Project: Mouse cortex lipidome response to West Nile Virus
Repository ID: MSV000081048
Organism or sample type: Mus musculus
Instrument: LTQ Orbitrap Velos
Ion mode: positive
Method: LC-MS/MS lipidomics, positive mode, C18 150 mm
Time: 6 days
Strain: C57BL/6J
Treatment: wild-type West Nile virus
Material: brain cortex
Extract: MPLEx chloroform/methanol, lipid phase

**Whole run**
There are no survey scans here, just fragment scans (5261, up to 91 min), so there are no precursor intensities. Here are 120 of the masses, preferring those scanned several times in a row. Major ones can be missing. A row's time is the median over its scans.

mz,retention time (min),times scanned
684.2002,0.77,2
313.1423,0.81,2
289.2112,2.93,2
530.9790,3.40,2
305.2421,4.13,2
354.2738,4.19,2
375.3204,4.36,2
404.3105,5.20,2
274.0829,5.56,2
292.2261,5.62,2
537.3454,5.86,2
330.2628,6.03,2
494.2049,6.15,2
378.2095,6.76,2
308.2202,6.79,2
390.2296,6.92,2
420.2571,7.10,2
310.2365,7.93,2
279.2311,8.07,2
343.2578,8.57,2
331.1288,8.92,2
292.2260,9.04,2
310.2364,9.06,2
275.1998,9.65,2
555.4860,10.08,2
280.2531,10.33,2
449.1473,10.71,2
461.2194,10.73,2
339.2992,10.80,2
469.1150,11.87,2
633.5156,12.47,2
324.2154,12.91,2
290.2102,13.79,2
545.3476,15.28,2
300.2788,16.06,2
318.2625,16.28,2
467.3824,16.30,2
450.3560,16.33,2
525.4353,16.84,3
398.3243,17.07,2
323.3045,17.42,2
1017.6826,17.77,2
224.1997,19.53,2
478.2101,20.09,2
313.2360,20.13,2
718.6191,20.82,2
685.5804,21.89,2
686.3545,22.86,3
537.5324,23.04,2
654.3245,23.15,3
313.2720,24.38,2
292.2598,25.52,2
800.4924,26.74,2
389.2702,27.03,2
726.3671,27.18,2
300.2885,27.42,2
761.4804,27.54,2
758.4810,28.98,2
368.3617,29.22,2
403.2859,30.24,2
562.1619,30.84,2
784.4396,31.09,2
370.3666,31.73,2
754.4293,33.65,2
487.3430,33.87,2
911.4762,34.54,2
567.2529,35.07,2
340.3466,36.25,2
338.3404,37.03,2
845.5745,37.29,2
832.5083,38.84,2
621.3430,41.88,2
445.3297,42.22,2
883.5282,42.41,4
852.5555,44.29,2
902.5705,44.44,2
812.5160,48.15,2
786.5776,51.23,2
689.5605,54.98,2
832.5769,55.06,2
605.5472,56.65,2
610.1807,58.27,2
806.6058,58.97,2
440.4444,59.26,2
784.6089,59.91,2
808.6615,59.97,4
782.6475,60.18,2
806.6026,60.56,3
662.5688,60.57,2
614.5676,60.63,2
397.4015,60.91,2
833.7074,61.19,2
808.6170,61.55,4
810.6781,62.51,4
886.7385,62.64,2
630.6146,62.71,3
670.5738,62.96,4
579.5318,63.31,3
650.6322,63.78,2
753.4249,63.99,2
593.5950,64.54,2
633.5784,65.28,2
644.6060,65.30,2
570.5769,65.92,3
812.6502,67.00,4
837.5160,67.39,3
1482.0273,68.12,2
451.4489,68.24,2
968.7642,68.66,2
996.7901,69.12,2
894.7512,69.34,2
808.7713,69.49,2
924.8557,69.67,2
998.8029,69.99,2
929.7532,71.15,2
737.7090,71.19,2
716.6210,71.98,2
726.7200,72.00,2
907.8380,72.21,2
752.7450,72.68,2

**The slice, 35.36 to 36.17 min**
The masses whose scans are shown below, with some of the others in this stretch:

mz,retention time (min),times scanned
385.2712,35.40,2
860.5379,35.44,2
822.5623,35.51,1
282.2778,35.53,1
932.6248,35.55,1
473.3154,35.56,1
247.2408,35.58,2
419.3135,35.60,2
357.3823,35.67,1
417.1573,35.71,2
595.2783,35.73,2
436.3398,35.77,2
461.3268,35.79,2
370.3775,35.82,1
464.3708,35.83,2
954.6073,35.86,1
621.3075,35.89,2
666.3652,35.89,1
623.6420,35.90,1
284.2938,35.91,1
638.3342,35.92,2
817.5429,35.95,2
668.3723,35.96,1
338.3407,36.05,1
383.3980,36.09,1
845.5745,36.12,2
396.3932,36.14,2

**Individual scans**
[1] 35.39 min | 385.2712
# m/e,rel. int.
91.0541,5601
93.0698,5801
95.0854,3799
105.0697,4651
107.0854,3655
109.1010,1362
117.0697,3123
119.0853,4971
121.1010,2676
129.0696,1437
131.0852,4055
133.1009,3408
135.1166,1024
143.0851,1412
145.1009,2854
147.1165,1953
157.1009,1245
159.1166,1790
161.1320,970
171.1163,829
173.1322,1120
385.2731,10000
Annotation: The ion is C25H37O3+.
Peak formulas, by exact mass: 91.0541 C7H7+; 93.0698 C7H9+; 95.0854 C7H11+; 105.0697 C8H9+; 107.0854 C8H11+; 109.1010 C8H13+; 117.0697 C9H9+; 119.0853 C9H11+; 121.1010 C9H13+; 129.0696 C10H9+; 131.0852 C10H11+; 133.1009 C10H13+; 135.1166 C10H15+; 143.0851 C11H11+; 145.1009 C11H13+; 147.1165 C11H15+; 157.1009 C12H13+; 159.1166 C12H15+; 161.1320 C12H17+; 171.1163 C13H15+; 173.1322 C13H17+; 385.2731 C25H37O3+ precursor

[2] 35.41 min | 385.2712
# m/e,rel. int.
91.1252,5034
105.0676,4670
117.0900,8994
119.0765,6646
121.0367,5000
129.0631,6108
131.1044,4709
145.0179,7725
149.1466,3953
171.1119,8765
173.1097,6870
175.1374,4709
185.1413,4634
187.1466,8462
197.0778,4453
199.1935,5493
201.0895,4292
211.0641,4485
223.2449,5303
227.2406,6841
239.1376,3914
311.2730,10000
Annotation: Ion formula probably C25H37O3+. Much of the strong signal is not assigned to this ion.

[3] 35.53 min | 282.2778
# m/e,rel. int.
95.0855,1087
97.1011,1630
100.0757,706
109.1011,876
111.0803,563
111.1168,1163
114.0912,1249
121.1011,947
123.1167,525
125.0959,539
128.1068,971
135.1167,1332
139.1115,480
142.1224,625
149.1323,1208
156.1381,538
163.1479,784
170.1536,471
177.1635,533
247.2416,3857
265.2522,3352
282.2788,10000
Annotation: A weak lead: FA 18:1 amide, C18H35NO, [M+H]+.
Peak formulas, by exact mass: 95.0855 C7H11+; 97.1011 C7H13+; 100.0757 C5H10NO+; 109.1011 C8H13+; 111.0803 C7H11O+; 111.1168 C8H15+; 114.0912 C6H12NO+; 121.1011 C9H13+; 123.1167 C9H15+; 125.0959 C8H13O+; 128.1068 C7H14NO+; 135.1167 C10H15+; 139.1115 C9H15O+; 142.1224 C8H16NO+; 149.1323 C11H17+; 156.1381 C9H18NO+; 170.1536 C10H20NO+; 247.2416 C18H31+ (loss of H2O + NH3); 265.2522 C18H33O+ (loss of NH3); 282.2788 C18H36NO+ precursor

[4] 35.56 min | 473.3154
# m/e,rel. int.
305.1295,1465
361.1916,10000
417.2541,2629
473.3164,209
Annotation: Ion formula probably C29H46O3P+.
Peak formulas, by exact mass: 305.1295 C17H22O3P+; 361.1916 C21H30O3P+; 417.2541 C25H38O3P+ (loss of C4H8); 473.3164 C29H46O3P+ precursor

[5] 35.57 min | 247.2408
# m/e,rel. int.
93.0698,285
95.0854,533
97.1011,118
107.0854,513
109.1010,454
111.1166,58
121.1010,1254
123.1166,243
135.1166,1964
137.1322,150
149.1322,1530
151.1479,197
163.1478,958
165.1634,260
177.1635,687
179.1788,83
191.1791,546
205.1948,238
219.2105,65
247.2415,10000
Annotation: The ion is C18H31+.
Peak formulas, by exact mass: 93.0698 C7H9+; 95.0854 C7H11+; 97.1011 C7H13+; 107.0854 C8H11+; 109.1010 C8H13+; 121.1010 C9H13+; 123.1166 C9H15+; 135.1166 C10H15+; 137.1322 C10H17+; 149.1322 C11H17+ (loss of C7H14); 151.1479 C11H19+ (loss of C7H12); 163.1478 C12H19+ (loss of C6H12); 165.1634 C12H21+ (loss of C6H10); 177.1635 C13H21+ (loss of C5H10); 179.1788 C13H23+ (loss of C5H8); 191.1791 C14H23+ (loss of C4H8); 205.1948 C15H25+ (loss of C3H6); 247.2415 C18H31+ precursor

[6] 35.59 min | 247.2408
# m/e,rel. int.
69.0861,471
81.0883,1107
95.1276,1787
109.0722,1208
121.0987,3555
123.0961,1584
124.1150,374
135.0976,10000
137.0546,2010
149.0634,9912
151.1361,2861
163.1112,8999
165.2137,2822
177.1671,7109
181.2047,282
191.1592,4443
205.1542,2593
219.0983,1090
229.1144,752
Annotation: The ion is C18H31+. This scan alone may not settle the call. Much of the strong signal is not assigned to this ion.

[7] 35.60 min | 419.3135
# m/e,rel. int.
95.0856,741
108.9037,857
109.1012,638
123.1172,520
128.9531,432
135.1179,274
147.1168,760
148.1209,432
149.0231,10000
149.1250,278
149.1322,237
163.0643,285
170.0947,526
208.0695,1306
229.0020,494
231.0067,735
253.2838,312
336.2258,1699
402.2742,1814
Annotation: C26H43O4+; most likely C26H42O4 as [M+H]+. No structure assigned.
Peak formulas, by exact mass: 95.0856 C7H11+; 109.1012 C8H13+; 123.1172 C9H15+; 147.1168 C11H15+; 149.0231 C8H5O3+

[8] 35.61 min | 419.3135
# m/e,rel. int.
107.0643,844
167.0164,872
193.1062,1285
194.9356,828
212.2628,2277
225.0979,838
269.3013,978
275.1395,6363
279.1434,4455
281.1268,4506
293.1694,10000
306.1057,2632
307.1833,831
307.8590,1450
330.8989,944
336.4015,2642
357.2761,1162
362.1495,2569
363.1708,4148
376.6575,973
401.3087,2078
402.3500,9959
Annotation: The ion is C26H43O4+. This scan alone may not settle the call. Much of the strong signal is not assigned to this ion.

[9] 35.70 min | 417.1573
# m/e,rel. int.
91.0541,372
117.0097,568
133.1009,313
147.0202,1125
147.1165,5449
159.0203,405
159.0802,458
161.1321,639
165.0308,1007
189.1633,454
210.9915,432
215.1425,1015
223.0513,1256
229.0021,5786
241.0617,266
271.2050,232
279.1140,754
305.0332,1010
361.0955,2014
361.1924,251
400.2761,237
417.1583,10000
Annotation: C19H31O6P2+; most likely C19H30O6P2 as [M+H]+. No structure assigned.
Ranked candidates for C19H30O6P2 [M+H]+: CC(C)(C)c1ccc(OP2OCC3(COP(O)OC3)CO2)c(C(C)(C)C)c1 (0.50); not listed (0.50)
Peak formulas, by exact mass: 91.0541 C7H7+; 133.1009 C10H13+; 147.0202 C5H8O3P+; 147.1165 C11H15+; 159.0203 C6H8O3P+; 159.0802 C11H11O+; 161.1321 C12H17+; 189.1633 C14H21+; 210.9915 C5H9O5P2+; 215.1425 C15H19O+; 223.0513 C11H12O3P+; 229.0021 C5H11O6P2+; 279.1140 C15H20O3P+; 305.0332 C11H15O6P2+; 361.0955 C15H23O6P2+ (loss of C4H8); 417.1583 C19H31O6P2+ precursor

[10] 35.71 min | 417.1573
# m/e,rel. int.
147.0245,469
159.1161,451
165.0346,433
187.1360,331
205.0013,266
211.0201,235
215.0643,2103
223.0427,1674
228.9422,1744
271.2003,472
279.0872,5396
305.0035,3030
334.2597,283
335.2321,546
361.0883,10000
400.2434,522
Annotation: Ion formula probably C19H31O6P2+. This scan alone may not settle the call. Much of the strong signal is not assigned to this ion.

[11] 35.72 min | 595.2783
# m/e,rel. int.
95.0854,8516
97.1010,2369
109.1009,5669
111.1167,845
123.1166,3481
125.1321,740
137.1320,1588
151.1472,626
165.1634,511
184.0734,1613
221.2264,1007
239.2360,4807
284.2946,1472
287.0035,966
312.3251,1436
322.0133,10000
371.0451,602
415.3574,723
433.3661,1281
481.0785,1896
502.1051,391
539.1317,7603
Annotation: By mass alone: 165.1634 C12H21+, 151.1472 C11H19+, 137.1320 C10H17+, 125.1321 C9H17+, 123.1166 C9H15+, 111.1167 C8H15+, 109.1009 C8H13+, 97.1010 C7H13+, 95.0854 C7H11+.

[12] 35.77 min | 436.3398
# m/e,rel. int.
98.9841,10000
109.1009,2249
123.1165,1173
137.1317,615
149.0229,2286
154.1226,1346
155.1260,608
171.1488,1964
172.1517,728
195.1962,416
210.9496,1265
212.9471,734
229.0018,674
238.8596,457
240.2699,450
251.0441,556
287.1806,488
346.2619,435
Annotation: Ion formula probably C26H46NO4+. This scan alone may not settle the call. Much of the strong signal is not assigned to this ion.

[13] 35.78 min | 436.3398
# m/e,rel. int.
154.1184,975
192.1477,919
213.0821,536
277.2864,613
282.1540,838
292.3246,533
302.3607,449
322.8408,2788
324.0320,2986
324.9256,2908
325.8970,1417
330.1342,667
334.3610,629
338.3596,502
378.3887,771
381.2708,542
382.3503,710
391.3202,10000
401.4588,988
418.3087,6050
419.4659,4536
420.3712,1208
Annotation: Ion formula probably C26H46NO4+.
Ranked candidates for C26H42O4 [M+NH4]+: Maxacalcitol, C=C1C(=CC=C2CCCC3(C)C2CCC3C(C)OCCC(C)(C)O)CC(O)CC1O (0.07); not listed (0.93)
Peak formulas, by exact mass: 391.3202 C25H43O3+ (loss of CH3NO); 418.3087 C26H42O4+•

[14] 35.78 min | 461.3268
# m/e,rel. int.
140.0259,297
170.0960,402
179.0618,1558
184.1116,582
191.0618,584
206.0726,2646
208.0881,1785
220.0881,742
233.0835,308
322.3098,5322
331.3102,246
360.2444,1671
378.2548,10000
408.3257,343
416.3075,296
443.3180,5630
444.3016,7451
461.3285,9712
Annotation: Precursor loses NH3 to 444.3016, H2O to 443.3180. Tentative formulas, best first: C28H46ClN2O+ 0.49.

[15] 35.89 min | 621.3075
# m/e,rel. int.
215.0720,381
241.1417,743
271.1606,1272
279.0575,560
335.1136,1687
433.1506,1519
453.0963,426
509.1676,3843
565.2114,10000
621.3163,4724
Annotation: The ion is C33H51O7P2+. This scan alone may not settle the call. Much of the strong signal is not assigned to this ion.

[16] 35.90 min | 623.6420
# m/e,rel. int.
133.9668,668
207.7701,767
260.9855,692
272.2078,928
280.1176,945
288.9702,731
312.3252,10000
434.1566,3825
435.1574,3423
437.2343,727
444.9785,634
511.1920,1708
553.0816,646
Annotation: Ion formula probably C40H83N2O2+.
Peak formulas, by exact mass: 312.3252 C20H42NO+

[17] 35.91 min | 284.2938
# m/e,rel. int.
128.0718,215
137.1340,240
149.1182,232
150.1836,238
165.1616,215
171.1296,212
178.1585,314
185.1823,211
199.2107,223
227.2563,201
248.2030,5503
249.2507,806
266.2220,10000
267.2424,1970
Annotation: Ion formula probably C18H38NO+. This scan alone may not settle the call. Much of the strong signal is not assigned to this ion.

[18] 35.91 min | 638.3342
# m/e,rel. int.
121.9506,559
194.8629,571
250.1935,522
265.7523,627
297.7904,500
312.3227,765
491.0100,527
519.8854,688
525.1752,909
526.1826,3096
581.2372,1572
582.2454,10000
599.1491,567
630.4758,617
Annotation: Ion formula probably C33H54NO7P2+. This ion alone may not settle the call. Much of the strong signal is not assigned to this ion.

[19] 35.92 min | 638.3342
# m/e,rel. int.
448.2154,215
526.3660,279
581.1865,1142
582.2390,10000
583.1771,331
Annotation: Ion formula probably C33H54NO7P2+. This ion alone may not settle the call. Much of the strong signal is not assigned to this ion.

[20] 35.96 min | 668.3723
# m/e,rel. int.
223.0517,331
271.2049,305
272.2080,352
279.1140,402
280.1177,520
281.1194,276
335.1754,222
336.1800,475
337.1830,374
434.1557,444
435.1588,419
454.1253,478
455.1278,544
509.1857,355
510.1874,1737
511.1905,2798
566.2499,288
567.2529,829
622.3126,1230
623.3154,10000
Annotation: Precursor loses C2H7N to 623.3154. Tentative formulas, best first: C31H59NO12P+ 0.16.

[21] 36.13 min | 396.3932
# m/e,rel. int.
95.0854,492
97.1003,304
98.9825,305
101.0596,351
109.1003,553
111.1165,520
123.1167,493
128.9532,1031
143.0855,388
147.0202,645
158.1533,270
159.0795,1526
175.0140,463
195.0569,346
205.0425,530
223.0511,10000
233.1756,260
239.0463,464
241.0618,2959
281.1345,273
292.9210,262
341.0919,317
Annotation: By mass alone: 111.1165 C8H15+, 109.1003 C8H13+.

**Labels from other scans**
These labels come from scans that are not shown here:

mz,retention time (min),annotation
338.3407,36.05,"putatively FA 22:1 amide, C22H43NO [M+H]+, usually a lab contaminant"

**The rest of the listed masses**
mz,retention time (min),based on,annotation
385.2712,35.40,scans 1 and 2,C25H37O3+
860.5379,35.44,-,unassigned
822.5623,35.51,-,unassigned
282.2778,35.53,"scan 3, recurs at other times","tentatively FA 18:1 amide, C18H35NO [M+H]+, usually a lab contaminant (perhaps background, or a peak's tail)"
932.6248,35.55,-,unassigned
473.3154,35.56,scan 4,tentatively C29H46O3P+
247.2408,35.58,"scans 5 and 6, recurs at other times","C18H31+ (perhaps background, or a peak's tail)"
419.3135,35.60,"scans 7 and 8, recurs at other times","probably C26H42O4 [M+H]+ (perhaps background, or a peak's tail)"
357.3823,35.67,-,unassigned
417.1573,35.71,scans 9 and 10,probably C19H30O6P2 [M+H]+
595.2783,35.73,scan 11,unassigned
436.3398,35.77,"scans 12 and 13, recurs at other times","tentatively C26H46NO4+ (the spectrum may be mixed) (perhaps background, or a peak's tail)"
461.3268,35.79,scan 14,unassigned
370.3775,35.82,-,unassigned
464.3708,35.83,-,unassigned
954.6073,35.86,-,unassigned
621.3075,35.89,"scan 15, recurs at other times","probably C33H51O7P2+ (the spectrum may be mixed) (perhaps background, or a peak's tail)"
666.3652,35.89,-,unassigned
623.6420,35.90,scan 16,tentatively C40H83N2O2+
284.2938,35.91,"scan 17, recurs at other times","tentatively C18H38NO+ (the spectrum may be mixed) (perhaps background, or a peak's tail)"
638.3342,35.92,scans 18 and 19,tentatively C33H54NO7P2+ (the spectrum may be mixed)
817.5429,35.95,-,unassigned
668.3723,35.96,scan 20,unassigned
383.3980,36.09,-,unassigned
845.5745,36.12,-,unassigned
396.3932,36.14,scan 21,unassigned